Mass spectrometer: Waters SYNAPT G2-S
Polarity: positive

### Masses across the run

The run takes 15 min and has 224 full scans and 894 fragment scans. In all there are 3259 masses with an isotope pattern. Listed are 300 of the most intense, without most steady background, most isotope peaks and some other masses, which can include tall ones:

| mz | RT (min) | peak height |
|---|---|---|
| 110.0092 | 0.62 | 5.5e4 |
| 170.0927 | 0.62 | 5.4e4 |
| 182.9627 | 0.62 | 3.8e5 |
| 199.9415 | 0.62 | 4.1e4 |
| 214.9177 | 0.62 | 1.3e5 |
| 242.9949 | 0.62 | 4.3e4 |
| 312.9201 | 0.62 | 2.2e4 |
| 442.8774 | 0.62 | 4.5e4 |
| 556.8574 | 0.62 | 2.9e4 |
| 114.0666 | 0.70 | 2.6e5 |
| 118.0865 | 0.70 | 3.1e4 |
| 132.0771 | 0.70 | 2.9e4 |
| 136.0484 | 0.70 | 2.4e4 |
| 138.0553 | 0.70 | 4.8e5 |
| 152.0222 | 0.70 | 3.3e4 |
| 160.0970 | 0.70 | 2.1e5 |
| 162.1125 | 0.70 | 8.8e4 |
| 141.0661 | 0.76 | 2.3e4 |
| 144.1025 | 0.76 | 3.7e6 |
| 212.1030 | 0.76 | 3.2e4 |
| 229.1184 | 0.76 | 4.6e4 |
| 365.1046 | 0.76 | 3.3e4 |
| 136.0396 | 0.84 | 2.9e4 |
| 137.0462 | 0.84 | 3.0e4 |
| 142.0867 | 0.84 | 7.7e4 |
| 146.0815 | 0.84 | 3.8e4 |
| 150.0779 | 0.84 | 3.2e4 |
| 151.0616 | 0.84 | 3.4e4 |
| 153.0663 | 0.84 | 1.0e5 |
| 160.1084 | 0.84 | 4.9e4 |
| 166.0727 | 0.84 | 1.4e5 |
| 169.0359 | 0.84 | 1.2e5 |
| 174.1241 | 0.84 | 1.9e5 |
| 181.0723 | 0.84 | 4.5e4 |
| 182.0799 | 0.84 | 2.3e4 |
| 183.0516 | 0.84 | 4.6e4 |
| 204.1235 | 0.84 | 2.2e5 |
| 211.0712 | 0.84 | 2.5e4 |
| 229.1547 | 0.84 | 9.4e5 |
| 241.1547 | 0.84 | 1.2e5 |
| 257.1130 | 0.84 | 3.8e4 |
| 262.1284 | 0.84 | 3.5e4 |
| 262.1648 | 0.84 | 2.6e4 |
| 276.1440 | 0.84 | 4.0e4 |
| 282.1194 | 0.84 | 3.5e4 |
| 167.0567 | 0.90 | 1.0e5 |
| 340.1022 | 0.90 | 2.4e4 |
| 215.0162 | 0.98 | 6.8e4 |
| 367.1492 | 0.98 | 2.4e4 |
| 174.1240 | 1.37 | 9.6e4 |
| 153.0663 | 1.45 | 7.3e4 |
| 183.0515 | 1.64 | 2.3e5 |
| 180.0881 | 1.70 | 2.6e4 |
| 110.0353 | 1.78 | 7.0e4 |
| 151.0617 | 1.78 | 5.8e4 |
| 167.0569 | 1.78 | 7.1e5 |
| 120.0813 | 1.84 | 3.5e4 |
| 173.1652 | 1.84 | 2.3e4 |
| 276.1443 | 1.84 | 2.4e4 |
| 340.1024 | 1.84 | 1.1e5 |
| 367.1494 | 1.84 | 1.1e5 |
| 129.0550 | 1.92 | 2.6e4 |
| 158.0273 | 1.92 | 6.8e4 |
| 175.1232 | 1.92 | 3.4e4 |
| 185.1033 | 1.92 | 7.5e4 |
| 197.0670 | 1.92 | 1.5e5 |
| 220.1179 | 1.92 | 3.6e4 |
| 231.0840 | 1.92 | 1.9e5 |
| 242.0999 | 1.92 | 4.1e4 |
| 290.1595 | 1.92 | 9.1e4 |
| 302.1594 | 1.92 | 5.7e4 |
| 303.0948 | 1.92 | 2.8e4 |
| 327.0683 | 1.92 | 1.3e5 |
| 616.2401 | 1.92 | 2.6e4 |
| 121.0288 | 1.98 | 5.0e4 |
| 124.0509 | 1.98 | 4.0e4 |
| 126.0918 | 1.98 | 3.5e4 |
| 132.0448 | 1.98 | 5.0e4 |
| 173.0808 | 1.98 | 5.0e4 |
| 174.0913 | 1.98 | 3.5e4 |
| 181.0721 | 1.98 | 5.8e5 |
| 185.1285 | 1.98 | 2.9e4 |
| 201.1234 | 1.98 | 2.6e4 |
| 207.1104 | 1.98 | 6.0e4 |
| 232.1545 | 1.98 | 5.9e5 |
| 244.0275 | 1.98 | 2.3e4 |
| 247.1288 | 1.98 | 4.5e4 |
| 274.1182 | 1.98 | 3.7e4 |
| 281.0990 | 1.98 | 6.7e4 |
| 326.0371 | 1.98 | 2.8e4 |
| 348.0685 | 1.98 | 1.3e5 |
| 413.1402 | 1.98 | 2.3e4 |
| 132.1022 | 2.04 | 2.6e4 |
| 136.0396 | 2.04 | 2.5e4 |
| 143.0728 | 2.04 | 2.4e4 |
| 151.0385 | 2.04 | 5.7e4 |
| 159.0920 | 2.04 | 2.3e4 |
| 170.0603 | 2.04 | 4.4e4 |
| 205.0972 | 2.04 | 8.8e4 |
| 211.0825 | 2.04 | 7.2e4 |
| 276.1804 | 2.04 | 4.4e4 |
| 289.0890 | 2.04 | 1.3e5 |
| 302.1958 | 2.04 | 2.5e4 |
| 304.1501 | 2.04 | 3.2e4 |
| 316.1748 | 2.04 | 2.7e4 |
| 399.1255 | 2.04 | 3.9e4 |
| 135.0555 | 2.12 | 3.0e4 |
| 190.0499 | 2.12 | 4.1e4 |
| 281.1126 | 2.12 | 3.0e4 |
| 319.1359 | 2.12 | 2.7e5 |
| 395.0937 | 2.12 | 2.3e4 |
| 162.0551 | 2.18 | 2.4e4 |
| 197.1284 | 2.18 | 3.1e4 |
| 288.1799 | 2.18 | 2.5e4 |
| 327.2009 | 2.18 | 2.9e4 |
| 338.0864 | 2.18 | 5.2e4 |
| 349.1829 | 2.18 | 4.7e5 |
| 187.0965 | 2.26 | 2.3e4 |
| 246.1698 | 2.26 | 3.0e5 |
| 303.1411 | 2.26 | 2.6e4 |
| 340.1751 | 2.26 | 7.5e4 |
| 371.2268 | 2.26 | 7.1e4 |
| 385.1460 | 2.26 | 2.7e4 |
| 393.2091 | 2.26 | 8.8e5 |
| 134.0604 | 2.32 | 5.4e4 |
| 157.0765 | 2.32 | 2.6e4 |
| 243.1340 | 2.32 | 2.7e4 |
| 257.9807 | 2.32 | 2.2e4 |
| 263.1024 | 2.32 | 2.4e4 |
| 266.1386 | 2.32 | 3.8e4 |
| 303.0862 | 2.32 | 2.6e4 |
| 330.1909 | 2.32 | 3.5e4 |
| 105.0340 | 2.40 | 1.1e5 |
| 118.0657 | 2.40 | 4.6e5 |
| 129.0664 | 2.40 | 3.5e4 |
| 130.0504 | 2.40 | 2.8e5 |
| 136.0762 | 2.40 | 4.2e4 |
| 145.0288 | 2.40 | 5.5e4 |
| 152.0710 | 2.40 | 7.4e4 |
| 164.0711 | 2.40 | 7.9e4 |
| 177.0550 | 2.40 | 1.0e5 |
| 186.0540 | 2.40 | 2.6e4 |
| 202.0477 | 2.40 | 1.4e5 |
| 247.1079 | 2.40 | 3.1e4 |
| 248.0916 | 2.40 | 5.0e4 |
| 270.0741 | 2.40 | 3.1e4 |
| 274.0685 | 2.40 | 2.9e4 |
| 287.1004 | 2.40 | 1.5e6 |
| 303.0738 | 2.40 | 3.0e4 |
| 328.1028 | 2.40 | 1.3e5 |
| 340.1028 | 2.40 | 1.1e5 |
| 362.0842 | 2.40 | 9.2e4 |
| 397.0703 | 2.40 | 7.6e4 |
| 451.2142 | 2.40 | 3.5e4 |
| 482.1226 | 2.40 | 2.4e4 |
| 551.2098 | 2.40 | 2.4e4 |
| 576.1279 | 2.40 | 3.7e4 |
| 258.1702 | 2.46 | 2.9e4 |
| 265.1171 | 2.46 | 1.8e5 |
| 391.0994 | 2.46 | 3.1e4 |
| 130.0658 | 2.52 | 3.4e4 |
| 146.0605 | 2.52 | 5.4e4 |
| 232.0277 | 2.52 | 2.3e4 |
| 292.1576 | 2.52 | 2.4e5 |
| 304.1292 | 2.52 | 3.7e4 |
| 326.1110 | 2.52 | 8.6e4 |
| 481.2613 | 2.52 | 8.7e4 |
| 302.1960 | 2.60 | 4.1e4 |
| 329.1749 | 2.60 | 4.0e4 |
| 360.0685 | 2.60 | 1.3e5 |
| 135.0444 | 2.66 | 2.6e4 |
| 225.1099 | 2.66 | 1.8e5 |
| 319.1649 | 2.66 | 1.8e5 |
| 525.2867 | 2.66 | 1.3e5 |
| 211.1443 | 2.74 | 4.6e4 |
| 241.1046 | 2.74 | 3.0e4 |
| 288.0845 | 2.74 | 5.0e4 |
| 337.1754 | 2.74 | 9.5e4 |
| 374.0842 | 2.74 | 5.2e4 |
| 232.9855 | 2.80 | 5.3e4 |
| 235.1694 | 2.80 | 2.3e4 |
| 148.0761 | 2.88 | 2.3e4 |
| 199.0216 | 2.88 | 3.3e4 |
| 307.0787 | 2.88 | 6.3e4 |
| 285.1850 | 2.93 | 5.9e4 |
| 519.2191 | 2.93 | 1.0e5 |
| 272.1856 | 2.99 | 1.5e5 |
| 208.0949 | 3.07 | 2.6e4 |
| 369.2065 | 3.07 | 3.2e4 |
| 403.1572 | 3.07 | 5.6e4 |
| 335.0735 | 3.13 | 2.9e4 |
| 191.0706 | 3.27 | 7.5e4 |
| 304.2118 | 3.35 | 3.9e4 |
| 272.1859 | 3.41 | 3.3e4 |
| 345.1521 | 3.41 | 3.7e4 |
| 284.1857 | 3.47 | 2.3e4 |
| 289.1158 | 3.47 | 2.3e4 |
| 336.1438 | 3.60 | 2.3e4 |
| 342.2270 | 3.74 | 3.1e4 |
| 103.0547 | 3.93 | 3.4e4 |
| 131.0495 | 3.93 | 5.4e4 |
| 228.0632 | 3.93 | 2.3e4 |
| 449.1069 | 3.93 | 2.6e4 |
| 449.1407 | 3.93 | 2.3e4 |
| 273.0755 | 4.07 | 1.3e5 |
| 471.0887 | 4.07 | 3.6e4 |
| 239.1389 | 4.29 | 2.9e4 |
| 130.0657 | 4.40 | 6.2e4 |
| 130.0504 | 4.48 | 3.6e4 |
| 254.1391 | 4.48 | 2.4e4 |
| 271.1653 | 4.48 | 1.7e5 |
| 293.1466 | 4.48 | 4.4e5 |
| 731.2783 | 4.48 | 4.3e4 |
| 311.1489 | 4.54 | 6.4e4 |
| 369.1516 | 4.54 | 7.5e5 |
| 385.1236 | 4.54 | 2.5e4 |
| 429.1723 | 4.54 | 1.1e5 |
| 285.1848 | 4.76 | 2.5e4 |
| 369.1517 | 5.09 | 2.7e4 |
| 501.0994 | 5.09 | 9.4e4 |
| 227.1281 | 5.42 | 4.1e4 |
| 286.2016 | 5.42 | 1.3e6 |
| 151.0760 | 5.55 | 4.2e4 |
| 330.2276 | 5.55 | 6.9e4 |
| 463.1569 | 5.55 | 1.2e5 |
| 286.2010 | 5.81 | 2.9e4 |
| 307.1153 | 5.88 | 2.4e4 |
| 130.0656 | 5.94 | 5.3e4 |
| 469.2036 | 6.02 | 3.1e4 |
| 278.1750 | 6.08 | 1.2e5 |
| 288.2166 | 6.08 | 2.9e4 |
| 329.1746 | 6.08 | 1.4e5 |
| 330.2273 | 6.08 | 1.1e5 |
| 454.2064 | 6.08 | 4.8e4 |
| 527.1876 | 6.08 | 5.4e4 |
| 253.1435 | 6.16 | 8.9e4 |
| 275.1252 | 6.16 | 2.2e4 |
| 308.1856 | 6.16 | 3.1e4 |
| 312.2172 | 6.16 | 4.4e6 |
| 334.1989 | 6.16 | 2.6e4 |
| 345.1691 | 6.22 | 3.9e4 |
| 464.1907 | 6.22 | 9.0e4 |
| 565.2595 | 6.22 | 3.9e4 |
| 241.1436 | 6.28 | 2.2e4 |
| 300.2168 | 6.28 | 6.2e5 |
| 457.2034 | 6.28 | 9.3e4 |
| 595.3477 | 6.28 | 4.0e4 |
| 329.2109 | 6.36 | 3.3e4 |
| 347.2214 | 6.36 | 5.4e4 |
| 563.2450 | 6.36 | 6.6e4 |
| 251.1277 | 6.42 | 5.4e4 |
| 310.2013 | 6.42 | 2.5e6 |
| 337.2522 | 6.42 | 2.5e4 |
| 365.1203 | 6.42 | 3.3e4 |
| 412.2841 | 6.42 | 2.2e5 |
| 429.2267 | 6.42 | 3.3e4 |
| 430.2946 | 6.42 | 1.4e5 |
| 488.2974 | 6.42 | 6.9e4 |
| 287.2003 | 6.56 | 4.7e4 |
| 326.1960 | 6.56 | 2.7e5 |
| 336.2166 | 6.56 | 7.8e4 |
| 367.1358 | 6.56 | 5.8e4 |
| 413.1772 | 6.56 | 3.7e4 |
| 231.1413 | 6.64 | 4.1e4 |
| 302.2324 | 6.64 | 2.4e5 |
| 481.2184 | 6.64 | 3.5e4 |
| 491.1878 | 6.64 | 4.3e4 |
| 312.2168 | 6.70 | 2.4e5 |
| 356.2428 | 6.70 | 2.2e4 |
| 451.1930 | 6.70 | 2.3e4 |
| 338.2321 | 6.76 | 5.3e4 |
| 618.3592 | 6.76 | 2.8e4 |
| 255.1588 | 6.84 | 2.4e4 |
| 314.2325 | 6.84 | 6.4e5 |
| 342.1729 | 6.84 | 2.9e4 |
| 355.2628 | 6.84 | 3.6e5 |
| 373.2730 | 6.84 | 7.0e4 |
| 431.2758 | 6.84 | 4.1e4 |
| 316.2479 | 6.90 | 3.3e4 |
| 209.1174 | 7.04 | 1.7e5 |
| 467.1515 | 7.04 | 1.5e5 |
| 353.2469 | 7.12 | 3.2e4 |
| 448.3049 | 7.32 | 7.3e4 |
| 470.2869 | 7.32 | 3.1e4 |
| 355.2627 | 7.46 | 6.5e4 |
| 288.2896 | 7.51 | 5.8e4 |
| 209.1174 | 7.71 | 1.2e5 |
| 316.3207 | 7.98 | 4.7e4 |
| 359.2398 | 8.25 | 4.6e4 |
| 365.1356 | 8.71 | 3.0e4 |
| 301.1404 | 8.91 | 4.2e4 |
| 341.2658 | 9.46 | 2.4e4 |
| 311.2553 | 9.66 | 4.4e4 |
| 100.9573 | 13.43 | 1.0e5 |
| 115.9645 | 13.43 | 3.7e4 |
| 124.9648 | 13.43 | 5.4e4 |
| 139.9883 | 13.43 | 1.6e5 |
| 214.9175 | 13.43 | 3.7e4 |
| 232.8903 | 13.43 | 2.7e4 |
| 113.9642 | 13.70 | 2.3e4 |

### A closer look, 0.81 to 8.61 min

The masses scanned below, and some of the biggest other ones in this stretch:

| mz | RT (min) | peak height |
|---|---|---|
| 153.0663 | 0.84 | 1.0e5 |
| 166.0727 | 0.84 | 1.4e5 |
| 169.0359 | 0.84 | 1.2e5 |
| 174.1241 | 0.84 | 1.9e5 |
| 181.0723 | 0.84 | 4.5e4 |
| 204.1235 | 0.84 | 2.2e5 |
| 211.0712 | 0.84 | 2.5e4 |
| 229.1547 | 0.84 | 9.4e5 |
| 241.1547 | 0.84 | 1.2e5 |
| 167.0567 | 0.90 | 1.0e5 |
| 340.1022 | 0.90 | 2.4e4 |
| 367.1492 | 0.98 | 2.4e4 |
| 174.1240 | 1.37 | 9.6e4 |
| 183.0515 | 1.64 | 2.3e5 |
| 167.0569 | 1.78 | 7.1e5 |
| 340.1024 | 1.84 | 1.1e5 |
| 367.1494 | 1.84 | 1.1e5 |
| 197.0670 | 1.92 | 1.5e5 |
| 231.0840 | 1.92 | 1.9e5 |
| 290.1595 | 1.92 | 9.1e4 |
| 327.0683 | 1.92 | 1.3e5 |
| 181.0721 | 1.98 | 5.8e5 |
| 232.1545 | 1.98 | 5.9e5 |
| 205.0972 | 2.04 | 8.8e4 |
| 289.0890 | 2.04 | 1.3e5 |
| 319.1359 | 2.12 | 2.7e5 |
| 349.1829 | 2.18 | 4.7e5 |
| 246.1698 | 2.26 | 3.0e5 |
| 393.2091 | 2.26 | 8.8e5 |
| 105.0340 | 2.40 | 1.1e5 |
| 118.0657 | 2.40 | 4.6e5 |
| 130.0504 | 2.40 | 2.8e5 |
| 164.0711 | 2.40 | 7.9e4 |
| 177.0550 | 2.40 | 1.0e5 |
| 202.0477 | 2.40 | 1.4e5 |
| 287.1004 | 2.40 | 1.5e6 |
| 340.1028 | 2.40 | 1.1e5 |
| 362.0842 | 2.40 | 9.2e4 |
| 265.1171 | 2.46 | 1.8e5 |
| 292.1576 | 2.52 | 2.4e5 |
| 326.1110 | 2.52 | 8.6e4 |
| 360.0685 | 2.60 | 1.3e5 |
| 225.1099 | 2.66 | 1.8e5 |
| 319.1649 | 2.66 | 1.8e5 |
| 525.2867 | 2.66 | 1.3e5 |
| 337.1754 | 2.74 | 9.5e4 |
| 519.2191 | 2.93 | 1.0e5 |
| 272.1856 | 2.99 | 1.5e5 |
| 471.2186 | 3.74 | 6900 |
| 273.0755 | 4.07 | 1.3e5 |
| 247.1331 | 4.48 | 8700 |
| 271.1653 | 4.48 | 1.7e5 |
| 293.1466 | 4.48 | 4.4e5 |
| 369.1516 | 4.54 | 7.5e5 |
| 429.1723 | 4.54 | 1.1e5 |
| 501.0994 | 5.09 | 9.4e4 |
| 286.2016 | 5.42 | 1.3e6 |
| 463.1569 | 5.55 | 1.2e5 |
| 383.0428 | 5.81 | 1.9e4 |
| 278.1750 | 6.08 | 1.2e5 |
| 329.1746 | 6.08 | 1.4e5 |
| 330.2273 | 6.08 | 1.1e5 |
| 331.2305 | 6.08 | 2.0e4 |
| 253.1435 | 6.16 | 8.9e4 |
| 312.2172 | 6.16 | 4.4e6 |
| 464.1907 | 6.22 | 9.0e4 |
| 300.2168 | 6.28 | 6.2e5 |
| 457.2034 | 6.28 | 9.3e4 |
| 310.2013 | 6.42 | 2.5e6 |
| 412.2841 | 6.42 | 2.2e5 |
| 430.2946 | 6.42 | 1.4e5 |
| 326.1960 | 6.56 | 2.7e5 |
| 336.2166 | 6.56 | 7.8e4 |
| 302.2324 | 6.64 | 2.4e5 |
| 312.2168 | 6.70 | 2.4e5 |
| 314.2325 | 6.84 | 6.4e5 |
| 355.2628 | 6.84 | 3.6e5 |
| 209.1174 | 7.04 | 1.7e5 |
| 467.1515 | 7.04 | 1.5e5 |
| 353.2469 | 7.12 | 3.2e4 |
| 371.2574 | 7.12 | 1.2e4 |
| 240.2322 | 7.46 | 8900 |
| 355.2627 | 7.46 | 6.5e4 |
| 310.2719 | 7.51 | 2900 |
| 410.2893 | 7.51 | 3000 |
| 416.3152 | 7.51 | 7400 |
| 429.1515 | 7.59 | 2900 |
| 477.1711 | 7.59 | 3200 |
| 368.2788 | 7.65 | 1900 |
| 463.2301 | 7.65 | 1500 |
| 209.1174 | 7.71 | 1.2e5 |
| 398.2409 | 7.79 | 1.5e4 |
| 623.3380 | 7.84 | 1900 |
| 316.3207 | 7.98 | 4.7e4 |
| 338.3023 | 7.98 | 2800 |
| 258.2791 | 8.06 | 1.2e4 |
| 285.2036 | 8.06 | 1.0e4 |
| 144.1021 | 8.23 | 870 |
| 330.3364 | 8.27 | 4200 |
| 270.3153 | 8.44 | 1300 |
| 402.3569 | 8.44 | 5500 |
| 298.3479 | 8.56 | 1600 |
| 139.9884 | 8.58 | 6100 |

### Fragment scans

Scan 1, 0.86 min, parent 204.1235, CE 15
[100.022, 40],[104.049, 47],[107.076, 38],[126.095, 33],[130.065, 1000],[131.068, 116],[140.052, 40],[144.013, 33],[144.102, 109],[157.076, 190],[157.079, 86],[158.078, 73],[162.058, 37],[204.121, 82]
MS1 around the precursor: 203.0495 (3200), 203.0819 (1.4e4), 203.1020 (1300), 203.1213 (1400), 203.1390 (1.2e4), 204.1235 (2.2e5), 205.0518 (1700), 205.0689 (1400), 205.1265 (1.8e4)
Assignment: Ion formula probably C9H18NO4+. A better scan would help confirm this.

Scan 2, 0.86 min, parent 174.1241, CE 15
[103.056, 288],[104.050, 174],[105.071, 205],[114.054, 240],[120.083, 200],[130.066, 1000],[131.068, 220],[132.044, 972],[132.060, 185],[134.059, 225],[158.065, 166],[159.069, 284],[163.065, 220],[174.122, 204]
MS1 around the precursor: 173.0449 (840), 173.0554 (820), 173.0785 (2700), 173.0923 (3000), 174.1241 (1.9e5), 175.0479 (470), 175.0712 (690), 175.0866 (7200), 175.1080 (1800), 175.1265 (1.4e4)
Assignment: Not annotated.

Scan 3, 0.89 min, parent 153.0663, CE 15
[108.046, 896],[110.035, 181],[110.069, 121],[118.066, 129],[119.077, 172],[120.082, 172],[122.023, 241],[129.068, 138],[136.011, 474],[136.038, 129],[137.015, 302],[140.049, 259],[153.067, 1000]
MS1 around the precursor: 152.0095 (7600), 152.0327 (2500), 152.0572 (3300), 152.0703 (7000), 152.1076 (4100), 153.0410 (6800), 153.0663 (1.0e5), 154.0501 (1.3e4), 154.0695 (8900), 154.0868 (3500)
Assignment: Composition C7H9N2O2+; not identified further. A better scan would help confirm this.

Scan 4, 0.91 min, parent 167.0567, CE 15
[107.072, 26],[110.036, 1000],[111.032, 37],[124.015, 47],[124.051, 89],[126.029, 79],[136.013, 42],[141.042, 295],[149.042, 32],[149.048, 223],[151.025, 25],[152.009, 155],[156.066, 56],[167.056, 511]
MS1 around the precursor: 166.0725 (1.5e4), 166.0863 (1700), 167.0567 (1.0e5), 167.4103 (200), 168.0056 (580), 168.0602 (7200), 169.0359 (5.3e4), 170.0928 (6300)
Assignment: Tentatively 1-Methylxanthine, Cn1c(=O)[nH]c2nc[nH]c2c1=O (C6H6N4O2, [M+H]+). Estimated probability 0.63.
Fragment ions: m/z 110.036 C4H4N3O+ (loss of C2H3NO); m/z 124.015 C4H2N3O2+ (loss of C2H5N); m/z 124.051 C5H6N3O+ (loss of HNCO); m/z 126.029 C4H4N3O2+ (loss of C2H3N); m/z 141.042 C4H5N4O2+ (loss of C2H2); m/z 167.056 C6H7N4O2+ (precursor)
Chance of each structure for C6H6N4O2 [M+H]+: 0.63 1-Methylxanthine, Cn1c(=O)[nH]c2nc[nH]c2c1=O; 0.05 3-imino-5-methylpyrrolo[3,4-c]pyrazole-4,6-diol, Cn1c(O)c2c(c1O)C(=N)N=N2; 0.32 not listed

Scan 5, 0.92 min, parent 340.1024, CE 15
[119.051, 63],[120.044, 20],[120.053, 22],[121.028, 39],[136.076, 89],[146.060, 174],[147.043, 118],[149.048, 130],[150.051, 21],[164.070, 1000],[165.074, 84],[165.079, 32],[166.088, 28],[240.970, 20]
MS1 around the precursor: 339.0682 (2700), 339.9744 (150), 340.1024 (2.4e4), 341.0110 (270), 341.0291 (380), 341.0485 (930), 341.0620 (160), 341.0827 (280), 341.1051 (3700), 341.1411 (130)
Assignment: C15H18NO8+; most likely C15H17NO8 as [M+H]+. No structure assigned. Estimated probability 0.85. Likely class: Organooxygen compounds.
Fragment ions: m/z 136.076 C8H10NO+; m/z 146.060 C9H8NO+; m/z 147.043 C9H7O2+; m/z 164.070 C9H10NO2+

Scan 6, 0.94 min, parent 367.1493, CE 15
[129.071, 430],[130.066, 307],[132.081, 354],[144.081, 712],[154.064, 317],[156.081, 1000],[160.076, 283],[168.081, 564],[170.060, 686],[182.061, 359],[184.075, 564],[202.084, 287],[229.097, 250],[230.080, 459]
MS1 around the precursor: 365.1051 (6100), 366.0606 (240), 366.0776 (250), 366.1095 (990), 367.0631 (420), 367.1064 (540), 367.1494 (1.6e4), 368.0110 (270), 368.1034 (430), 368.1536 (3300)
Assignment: By mass alone: 156.081 C11H10N+, 144.081 C10H10N+, 132.081 C9H10N+, 130.066 C9H8N+. Commonly read as 130.066 (indole methylene), though other structures fit. Candidate ion formulas, none certain: C17H23N2O7+ 0.46.

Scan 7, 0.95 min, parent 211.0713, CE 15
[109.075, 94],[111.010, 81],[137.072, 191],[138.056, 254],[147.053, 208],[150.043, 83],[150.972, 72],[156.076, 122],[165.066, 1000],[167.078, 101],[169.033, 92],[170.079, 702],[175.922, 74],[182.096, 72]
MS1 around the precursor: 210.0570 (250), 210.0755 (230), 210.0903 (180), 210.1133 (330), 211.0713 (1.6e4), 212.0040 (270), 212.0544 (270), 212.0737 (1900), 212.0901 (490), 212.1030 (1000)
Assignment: C9H11N2O4+; most likely C9H10N2O4 as [M+H]+. No structure assigned. Estimated probability 0.76. Likely class: Carboxylic acids and derivatives.
Fragment ions: m/z 109.075 C6H9N2+; m/z 137.072 C7H9N2O+ (loss of C2H2O3); m/z 138.056 C7H8NO2+ (loss of C2H3NO2); m/z 165.066 C8H9N2O2+ (loss of CH2O2)
Chance of each structure for C9H10N2O4 [M+H]+: 0.13 2-[(1-methyl-6-oxopyridine-3-carbonyl)amino]acetic acid, Cn1cc(C(=O)NCC(=O)O)ccc1=O; 0.87 not listed

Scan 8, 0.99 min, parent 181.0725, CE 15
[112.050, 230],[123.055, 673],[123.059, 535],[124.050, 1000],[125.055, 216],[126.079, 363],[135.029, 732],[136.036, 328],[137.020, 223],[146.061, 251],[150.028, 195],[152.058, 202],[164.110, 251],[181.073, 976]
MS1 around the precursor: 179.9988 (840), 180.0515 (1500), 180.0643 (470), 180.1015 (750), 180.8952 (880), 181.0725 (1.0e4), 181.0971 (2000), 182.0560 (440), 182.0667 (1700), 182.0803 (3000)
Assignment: Ion formula probably C7H9N4O2+. A better scan would help confirm this.

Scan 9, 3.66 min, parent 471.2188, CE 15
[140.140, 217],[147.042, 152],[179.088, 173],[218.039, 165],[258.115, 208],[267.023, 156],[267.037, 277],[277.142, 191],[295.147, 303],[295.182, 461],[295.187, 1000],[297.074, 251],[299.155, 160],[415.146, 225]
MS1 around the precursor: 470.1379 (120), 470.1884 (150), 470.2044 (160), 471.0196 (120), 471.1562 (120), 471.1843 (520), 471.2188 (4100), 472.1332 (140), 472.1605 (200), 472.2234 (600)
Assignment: Losses from the precursor: C6H8O6 to 295.187.

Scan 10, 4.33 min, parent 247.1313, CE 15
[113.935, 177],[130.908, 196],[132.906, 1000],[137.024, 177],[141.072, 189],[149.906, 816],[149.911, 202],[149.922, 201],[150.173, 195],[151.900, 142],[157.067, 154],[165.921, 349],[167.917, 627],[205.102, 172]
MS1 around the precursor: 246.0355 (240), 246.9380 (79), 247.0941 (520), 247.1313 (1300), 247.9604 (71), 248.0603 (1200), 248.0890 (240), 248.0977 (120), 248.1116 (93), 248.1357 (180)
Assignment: Ion formula probably C15H19O3+. May be an in-source fragment. Much of the strong signal is not assigned to this ion. The spectrum may be mixed.

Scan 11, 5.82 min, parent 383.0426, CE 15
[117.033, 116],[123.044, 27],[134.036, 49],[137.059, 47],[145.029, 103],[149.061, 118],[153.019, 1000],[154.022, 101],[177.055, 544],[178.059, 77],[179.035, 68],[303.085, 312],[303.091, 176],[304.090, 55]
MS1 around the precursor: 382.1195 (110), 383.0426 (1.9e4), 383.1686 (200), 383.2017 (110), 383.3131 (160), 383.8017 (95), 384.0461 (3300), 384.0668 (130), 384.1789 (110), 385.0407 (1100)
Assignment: C16H15O9S+; most likely C16H14O9S as [M+H]+. No structure assigned. Estimated probability 0.98.
Fragment ions: m/z 117.033 C8H5O+; m/z 137.059 C8H9O2+; m/z 145.029 C9H5O2+; m/z 149.061 C9H9O2+; m/z 153.019 C7H5O4+; m/z 177.055 C10H9O3+; m/z 179.035 C9H7O4+; m/z 303.085 C16H15O6+ (loss of SO3)
Chance of each structure for C16H14O9S [M+H]+: 0.09 Hesperetin 7-sulfate, COc1ccc(C2CC(=O)c3c(O)cc(OS(=O)(=O)O)cc3O2)cc1O; 0.04 COc1cc(C2CC(=O)c3c(O)cc(OS(=O)(=O)O)cc3O2)ccc1O; 0.87 not listed

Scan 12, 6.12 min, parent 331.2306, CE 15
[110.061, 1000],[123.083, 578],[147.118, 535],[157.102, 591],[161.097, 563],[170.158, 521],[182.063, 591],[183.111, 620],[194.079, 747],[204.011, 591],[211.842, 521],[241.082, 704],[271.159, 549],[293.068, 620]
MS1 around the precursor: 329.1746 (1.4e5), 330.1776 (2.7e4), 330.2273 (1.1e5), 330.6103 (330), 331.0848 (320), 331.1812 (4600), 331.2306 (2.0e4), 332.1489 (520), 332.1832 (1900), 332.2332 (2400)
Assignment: Ion formula probably C17H32NO5+. The selected precursor is its M+1 isotope peak.

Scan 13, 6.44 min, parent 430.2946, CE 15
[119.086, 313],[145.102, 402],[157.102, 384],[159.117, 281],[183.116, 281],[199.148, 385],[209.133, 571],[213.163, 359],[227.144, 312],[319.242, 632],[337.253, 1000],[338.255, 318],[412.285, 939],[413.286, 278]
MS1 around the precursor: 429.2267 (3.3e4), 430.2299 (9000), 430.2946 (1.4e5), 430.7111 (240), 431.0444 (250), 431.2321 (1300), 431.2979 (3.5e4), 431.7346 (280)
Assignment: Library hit: glycocholic acid; C26H43NO6; [M+H-2H2O]+; C(C)(CCC(=O)NCC(=O)O)C1CCC2C3C(O)CC4CC(O)CCC4(C)C3CC(O)C12C.
Fragment ions: m/z 119.086 C9H11+; m/z 145.102 C11H13+; m/z 157.102 C12H13+; m/z 159.117 C12H15+; m/z 183.116 C14H15+; m/z 199.148 C15H19+; m/z 209.133 C16H17+; m/z 213.163 C16H21+; m/z 227.144 C16H19O+; m/z 319.242 C24H31+; m/z 337.253 C24H33O+ (loss of C2H7NO3); m/z 412.285 C26H38NO3+ (loss of H2O)

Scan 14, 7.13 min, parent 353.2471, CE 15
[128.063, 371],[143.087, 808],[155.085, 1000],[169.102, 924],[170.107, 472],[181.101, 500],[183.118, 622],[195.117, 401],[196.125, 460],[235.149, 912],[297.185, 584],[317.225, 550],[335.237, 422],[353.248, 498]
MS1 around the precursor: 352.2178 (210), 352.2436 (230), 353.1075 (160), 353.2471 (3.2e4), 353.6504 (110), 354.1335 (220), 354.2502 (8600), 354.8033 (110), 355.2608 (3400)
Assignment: Composition C24H33O2+; not identified further. Estimated probability 0.99.
Fragment ions: m/z 143.087 C11H11+; m/z 155.085 C12H11+; m/z 169.102 C13H13+; m/z 181.101 C14H13+; m/z 183.118 C14H15+; m/z 195.117 C15H15+; m/z 235.149 C18H19+; m/z 297.185 C20H25O2+ (loss of C4H8); m/z 317.225 C24H29+ (loss of 2 H2O); m/z 335.237 C24H31O+ (loss of H2O); m/z 353.248 C24H33O2+ (precursor)

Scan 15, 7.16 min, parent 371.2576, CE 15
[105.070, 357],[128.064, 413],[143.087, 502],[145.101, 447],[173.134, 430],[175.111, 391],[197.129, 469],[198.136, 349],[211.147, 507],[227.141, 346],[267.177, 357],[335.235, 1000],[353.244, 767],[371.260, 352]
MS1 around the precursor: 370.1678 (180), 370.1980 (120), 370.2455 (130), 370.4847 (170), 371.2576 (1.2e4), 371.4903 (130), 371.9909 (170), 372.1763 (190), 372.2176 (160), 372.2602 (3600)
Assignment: Composition C24H35O3+; not identified further. Estimated probability 0.97.
Fragment ions: m/z 105.070 C8H9+; m/z 143.087 C11H11+; m/z 145.101 C11H13+; m/z 173.134 C13H17+; m/z 175.111 C12H15O+; m/z 211.147 C16H19+; m/z 267.177 C19H23O+; m/z 335.235 C24H31O+ (loss of 2 H2O); m/z 371.260 C24H35O3+ (precursor)

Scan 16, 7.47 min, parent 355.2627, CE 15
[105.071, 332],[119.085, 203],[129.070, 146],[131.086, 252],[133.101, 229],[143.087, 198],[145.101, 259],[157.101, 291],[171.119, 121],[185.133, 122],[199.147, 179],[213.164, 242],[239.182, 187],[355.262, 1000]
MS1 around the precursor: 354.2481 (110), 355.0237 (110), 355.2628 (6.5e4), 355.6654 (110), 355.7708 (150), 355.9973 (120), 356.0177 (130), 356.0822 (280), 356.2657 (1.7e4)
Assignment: Ion formula probably C24H35O2+. Estimated probability 0.86.
Fragment ions: m/z 105.071 C8H9+; m/z 119.085 C9H11+; m/z 129.070 C10H9+; m/z 131.086 C10H11+; m/z 133.101 C10H13+; m/z 143.087 C11H11+; m/z 145.101 C11H13+; m/z 157.101 C12H13+; m/z 185.133 C14H17+; m/z 199.147 C15H19+; m/z 213.164 C16H21+; m/z 355.262 C24H35O2+ (precursor)

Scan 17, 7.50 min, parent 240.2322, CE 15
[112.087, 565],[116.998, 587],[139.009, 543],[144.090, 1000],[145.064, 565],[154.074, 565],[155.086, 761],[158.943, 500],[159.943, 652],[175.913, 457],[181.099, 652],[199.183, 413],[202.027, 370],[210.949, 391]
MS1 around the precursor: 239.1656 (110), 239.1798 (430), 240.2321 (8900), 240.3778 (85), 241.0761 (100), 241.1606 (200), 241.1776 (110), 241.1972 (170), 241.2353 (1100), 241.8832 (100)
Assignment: Composition C15H30NO+; not identified further. A better scan would help confirm this. Much of the strong signal is not assigned to this ion.

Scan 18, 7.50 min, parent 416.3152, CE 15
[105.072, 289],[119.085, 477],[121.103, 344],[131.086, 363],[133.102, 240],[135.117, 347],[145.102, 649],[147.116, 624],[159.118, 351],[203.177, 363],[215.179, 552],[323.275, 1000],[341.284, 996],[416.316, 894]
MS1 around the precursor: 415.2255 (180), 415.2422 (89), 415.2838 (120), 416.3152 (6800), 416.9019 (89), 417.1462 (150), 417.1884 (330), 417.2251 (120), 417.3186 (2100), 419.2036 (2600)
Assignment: Glycolithocholic acid, CC(CCC(=O)NCC(=O)O)C1CCC2C3CCC4CC(O)CCC4(C)C3CCC12C or a close isomer (C26H43NO4, [M+H-H2O]+). Estimated probability 0.93.
Fragment ions: m/z 119.085 C9H11+; m/z 131.086 C10H11+; m/z 133.102 C10H13+; m/z 135.117 C10H15+; m/z 145.102 C11H13+; m/z 147.116 C11H15+; m/z 159.118 C12H15+; m/z 215.179 C16H23+; m/z 323.275 C24H35+ (loss of C2H7NO3); m/z 341.284 C24H37O+ (loss of C2H5NO2); m/z 416.316 C26H42NO3+ (precursor)
Chance of each structure for C26H43NO4 [M+H-H2O]+: 0.44 Glycolithocholic acid, CC(CCC(=O)NCC(=O)O)C1CCC2C3CCC4CC(O)CCC4(C)C3CCC12C; 0.03 CC(CCC(=O)O)C1CCC2C3CCC4CC(OC(=O)CN)CCC4(C)C3CCC12C; 0.53 not listed

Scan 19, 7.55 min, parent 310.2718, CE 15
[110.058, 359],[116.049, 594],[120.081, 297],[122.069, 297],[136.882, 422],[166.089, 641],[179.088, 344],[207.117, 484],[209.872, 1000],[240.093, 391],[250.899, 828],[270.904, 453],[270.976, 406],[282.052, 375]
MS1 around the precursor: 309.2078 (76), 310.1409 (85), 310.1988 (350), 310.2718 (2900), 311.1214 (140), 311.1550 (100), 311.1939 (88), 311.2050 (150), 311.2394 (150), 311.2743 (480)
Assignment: Ion formula probably C17H37NNaO2+. Another ion of the same compound would help confirm this. Much of the strong signal is not assigned to this ion.

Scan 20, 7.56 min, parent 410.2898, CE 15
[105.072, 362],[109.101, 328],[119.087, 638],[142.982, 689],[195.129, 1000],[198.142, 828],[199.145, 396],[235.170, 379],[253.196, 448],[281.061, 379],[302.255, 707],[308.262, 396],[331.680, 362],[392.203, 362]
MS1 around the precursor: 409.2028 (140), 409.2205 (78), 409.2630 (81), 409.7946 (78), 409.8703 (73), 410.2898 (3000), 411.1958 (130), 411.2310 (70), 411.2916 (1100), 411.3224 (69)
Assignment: Ion formula probably C23H40NO5+. A better scan would help confirm this. Much of the strong signal is not assigned to this ion.

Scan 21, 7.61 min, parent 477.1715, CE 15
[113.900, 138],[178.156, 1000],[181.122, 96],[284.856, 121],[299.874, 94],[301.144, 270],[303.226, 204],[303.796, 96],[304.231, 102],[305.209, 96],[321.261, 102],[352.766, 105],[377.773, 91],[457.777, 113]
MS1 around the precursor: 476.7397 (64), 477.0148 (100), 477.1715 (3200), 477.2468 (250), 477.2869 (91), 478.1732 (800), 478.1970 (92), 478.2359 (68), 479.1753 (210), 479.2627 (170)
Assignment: Composition C22H30NaO10+; not identified further. A better scan would help confirm this. Much of the strong signal is not assigned to this ion.

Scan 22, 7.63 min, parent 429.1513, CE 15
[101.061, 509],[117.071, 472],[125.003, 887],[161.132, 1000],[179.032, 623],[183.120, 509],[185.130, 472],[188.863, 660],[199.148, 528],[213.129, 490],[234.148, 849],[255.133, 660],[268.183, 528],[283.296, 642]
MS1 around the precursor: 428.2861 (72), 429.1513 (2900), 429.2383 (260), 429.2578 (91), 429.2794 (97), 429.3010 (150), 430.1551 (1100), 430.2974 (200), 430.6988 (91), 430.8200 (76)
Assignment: Ion formula probably C21H26NaO8+.

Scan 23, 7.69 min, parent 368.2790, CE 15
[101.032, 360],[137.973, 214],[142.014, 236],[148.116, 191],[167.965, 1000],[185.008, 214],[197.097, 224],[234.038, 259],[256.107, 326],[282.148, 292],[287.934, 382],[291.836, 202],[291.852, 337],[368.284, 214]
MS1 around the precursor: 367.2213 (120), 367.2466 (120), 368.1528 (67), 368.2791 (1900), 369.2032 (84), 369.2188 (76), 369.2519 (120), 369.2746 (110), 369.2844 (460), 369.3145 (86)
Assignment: Ion formula probably C21H38NO4+. A better scan would help confirm this. Much of the strong signal is not assigned to this ion.

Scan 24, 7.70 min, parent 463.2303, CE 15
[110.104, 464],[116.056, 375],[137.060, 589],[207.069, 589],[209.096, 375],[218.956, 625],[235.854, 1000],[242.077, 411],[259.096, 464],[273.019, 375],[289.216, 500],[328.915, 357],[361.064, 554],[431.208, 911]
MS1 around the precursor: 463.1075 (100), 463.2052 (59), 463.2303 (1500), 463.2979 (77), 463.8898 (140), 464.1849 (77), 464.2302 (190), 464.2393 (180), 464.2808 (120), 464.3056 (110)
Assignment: Ion formula probably C25H35O8+. A better scan would help confirm this. Much of the strong signal is not assigned to this ion.

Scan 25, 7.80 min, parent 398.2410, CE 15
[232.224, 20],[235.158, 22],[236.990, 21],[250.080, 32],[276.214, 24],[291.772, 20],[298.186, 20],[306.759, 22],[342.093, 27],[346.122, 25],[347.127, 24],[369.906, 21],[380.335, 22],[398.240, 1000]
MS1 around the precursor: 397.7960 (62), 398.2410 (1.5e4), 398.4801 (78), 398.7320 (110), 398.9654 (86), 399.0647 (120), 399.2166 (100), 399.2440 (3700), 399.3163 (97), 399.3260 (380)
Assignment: Ion formula probably C21H33N3NaO3+. Another ion of the same compound would help confirm this.

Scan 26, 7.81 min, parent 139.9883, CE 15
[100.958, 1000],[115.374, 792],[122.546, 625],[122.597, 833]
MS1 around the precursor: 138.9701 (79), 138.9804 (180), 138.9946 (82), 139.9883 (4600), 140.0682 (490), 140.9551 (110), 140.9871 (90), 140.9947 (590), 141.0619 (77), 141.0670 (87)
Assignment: Reads as inorganic or metal-containing ion. A better scan would help confirm this. Estimated probability 0.76.

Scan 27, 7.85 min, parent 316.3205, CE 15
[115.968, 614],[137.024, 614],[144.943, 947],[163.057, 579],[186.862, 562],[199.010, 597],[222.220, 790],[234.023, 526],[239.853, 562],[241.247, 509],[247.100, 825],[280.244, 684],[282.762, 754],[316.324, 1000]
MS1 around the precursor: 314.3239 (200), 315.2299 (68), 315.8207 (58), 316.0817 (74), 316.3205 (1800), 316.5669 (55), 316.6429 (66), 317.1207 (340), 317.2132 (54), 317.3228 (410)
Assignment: Ion formula probably C19H42NO2+. A better scan would help confirm this. Much of the strong signal is not assigned to this ion.

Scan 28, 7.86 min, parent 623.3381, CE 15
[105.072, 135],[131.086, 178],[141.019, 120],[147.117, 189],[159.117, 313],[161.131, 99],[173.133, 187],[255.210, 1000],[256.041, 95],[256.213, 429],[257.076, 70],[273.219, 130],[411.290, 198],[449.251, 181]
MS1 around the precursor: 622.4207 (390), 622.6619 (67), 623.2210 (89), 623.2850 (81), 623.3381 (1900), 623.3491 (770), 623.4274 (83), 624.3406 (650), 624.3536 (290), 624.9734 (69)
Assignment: C33H51O11+; most likely C33H50O11 as [M+H]+. No structure assigned. Estimated probability 0.88. Likely class: Steroids and steroid derivatives.
Fragment ions: m/z 131.086 C10H11+; m/z 141.019 C6H5O4+; m/z 147.117 C11H15+; m/z 159.117 C12H15+; m/z 173.133 C13H17+; m/z 255.210 C19H27+; m/z 273.219 C19H29O+; m/z 411.290 C27H39O3+; m/z 449.251 C25H37O7+
Chance of each structure for C33H50O11 [M+H]+: 0.14 CC1C2C(CC3C4CCC5CC(OC6OC(C(=O)O)C(O)C(O)C6O)CCC5(C)C4CCC32C)OC12CCC(C(=O)O)CO2 (in silico); 0.86 not listed

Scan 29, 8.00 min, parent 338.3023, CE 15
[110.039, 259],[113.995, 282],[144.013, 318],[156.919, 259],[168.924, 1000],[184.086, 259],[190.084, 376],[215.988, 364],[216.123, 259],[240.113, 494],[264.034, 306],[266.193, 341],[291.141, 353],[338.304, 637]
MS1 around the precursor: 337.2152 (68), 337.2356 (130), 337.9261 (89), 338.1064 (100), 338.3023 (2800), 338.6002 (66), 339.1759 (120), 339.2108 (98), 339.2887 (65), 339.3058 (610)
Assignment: Ion formula probably C19H41NNaO2+. Another ion of the same compound would help confirm this. Much of the strong signal is not assigned to this ion.

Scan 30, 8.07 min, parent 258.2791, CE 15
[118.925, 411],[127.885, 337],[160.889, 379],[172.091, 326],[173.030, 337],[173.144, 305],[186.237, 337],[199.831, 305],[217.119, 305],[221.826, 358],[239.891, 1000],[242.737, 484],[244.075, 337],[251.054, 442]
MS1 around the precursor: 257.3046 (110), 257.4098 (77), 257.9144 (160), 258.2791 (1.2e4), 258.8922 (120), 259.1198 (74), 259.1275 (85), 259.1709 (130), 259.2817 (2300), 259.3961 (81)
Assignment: Ion formula probably C16H36NO+. A better scan would help confirm this. Much of the strong signal is not assigned to this ion.

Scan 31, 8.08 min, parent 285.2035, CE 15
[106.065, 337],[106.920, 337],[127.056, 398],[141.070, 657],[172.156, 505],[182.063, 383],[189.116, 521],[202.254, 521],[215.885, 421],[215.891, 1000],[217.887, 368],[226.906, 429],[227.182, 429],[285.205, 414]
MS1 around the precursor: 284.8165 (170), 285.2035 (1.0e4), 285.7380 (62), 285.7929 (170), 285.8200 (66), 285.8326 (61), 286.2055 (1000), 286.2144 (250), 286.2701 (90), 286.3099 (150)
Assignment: By mass alone: 106.065 C7H8N+.

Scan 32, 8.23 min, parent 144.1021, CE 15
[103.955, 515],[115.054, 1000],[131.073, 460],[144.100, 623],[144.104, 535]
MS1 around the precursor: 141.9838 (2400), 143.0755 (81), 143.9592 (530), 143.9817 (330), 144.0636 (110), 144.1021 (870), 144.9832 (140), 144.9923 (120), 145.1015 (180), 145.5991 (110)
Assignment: Ion formula probably C7H14NO2+. Much of the strong signal is not assigned to this ion. The spectrum may be mixed.

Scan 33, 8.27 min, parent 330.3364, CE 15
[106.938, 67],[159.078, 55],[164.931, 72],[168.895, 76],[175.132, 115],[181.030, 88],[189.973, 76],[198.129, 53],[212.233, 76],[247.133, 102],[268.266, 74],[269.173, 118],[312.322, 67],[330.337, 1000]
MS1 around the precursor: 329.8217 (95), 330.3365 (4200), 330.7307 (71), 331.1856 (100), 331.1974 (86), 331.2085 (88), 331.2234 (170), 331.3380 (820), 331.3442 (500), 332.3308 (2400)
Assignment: Ion formula probably C20H44NO2+.

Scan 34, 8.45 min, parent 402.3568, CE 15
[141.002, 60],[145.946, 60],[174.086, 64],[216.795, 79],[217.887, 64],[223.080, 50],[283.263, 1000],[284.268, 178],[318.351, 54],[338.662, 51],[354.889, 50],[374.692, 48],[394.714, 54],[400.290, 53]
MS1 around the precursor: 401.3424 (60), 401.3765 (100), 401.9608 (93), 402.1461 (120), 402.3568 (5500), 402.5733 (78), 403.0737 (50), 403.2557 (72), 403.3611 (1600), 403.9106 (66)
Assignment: Ion formula probably C23H48NO4+. Estimated probability 0.55.
Fragment ions: m/z 283.263 C18H35O2+

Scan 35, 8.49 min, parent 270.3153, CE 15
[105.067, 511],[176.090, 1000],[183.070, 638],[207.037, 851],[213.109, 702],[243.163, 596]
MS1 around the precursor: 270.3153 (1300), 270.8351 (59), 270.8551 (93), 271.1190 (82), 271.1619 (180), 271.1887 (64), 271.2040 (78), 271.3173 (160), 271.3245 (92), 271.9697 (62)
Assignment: Ion formula probably C18H40N+. Much of the strong signal is not assigned to this ion.

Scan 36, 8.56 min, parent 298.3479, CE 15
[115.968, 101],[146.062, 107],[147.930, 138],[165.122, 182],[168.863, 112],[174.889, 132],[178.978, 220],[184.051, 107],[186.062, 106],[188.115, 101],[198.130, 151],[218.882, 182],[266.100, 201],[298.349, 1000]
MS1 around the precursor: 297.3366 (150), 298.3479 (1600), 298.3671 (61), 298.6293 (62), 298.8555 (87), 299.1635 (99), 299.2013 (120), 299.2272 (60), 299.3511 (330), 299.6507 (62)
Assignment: Ion formula probably C20H44N+. A better scan would help confirm this. Much of the strong signal is not assigned to this ion.

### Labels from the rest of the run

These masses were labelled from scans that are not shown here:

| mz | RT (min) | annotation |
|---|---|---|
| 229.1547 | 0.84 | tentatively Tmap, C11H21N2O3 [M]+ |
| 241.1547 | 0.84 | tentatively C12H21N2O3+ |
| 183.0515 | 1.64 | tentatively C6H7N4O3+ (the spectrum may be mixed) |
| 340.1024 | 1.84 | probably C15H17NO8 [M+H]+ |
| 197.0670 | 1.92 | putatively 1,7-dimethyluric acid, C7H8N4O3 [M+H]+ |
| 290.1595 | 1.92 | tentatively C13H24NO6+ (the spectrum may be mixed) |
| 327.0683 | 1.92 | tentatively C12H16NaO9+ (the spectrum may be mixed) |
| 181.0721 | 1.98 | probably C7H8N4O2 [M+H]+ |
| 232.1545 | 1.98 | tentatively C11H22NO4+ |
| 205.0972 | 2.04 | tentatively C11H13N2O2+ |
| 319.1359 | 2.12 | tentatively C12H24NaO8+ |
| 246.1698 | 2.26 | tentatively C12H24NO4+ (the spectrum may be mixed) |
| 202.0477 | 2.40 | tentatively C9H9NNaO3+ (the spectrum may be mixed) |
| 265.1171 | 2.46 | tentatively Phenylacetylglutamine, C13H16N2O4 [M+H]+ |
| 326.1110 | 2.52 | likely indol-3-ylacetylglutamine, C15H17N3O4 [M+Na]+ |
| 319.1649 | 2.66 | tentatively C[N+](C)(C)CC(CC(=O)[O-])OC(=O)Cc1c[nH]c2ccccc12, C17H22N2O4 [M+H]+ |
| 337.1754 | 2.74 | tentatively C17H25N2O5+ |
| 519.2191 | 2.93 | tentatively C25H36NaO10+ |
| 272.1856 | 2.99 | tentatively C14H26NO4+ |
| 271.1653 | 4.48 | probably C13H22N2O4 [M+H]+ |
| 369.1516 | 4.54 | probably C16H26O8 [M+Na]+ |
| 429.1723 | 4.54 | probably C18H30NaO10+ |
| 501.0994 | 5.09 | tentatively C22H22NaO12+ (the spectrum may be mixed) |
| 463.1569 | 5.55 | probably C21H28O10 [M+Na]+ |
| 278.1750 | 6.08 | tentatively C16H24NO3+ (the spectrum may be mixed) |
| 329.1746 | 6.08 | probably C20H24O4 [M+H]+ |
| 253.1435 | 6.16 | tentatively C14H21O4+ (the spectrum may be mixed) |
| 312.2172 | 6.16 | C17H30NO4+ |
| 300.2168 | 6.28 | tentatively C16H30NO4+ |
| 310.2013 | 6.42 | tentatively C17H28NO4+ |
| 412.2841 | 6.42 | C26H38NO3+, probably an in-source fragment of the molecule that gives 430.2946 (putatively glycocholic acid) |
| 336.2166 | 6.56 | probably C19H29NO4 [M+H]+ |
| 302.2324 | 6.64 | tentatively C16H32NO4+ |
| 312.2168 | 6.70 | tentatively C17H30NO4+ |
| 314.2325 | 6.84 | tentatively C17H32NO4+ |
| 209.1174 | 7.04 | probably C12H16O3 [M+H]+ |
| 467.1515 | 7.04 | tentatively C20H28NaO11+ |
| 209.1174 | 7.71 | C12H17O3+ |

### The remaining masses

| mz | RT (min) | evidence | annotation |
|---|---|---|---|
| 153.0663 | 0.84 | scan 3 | probably C7H9N2O2+ |
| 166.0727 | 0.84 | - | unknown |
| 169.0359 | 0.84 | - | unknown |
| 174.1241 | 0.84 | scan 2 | unknown |
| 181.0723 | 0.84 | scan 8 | tentatively C7H9N4O2+ |
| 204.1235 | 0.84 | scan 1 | tentatively C9H18NO4+ |
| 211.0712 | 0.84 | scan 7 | probably C9H10N2O4 [M+H]+ |
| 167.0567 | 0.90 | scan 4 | tentatively 1-Methylxanthine, C6H6N4O2 [M+H]+ |
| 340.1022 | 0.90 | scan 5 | probably C15H17NO8 [M+H]+ |
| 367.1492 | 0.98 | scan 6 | unknown |
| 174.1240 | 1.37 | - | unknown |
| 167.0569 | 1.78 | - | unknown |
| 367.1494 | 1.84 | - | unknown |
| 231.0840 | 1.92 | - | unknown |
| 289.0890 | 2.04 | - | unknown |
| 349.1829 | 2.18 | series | probably a PEG-type polymer or detergent, one of a series 44.026 Da apart in neutral mass |
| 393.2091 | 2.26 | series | probably a PEG-type polymer or detergent, one of a series 44.026 Da apart in neutral mass |
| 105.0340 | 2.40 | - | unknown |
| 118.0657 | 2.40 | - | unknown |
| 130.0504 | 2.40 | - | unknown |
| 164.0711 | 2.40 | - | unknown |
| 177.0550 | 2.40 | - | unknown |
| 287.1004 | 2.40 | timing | probably [M+Na]+ of the molecule that gives 265.1171 (tentatively Phenylacetylglutamine) |
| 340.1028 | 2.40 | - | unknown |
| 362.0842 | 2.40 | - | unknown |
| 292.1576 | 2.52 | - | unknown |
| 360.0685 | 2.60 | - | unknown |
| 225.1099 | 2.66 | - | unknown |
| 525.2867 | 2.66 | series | probably a PEG-type polymer or detergent, one of a series 44.026 Da apart in neutral mass |
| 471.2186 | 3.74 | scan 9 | unknown |
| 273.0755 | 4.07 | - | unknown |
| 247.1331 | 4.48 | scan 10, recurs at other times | tentatively C15H19O3+ (the spectrum may be mixed) (perhaps background, or a peak's tail) |
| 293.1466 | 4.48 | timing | probably [M+Na]+ of the molecule that gives 271.1653 (C13H22N2O4) |
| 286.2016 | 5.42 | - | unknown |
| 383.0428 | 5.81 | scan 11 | probably C16H14O9S [M+H]+ |
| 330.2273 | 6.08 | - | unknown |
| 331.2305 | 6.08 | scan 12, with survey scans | probably an isotope peak of 330.2273 |
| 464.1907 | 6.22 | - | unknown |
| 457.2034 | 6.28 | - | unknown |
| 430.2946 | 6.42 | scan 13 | putatively glycocholic acid, C26H43NO6 [M+H-2H2O]+ |
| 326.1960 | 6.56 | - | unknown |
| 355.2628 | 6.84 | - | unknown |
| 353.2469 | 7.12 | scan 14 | C24H33O2+ |
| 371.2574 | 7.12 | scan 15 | C24H35O3+ |
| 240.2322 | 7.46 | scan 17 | probably C15H30NO+ (the spectrum may be mixed) |
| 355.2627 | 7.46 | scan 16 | tentatively C24H35O2+ |
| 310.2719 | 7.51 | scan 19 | tentatively C17H37NNaO2+ (the spectrum may be mixed) |
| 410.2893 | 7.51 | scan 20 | tentatively C23H40NO5+ (the spectrum may be mixed) |
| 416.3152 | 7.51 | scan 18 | Glycolithocholic acid or an isomer, C26H43NO4 [M+H-H2O]+ |
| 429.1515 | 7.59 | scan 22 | tentatively C21H26NaO8+ |
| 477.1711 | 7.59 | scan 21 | probably C22H30NaO10+ (the spectrum may be mixed) |
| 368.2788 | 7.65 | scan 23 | tentatively C21H38NO4+ (the spectrum may be mixed) |
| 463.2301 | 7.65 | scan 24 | tentatively C25H35O8+ (the spectrum may be mixed) |
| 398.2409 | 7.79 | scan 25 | tentatively C21H33N3NaO3+ |
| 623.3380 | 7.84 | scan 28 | probably C33H50O11 [M+H]+ |
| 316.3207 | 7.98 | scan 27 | tentatively C19H42NO2+ (the spectrum may be mixed) |
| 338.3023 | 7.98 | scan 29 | tentatively C19H41NNaO2+ (the spectrum may be mixed) |
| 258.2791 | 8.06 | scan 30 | tentatively C16H36NO+ (the spectrum may be mixed) |
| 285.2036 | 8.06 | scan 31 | unknown |
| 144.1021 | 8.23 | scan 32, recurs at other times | tentatively C7H14NO2+ (the spectrum may be mixed) (perhaps background, or a peak's tail) |
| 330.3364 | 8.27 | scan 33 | tentatively C20H44NO2+ |
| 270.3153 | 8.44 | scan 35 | tentatively C18H40N+ (the spectrum may be mixed) |
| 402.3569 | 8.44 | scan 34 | tentatively C23H48NO4+ |
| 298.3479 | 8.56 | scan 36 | tentatively C20H44N+ (the spectrum may be mixed) |
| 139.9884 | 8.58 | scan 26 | probably an inorganic or metal-containing ion |

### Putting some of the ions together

- At 2.46 min, 2 masses probably come from one molecule, tentatively Phenylacetylglutamine (C13H16N2O4): 265.1171 [M+H]+ and 287.1004 [M+Na]+.
- At 4.48 min, 2 masses probably come from one molecule, C13H22N2O4: 271.1653 [M+H]+ and 293.1466 [M+Na]+.
- At 6.42 min, 2 masses probably come from one molecule, putatively glycocholic acid (C26H43NO6): 430.2946 [M+H-2H2O]+ and 412.2841 fragment.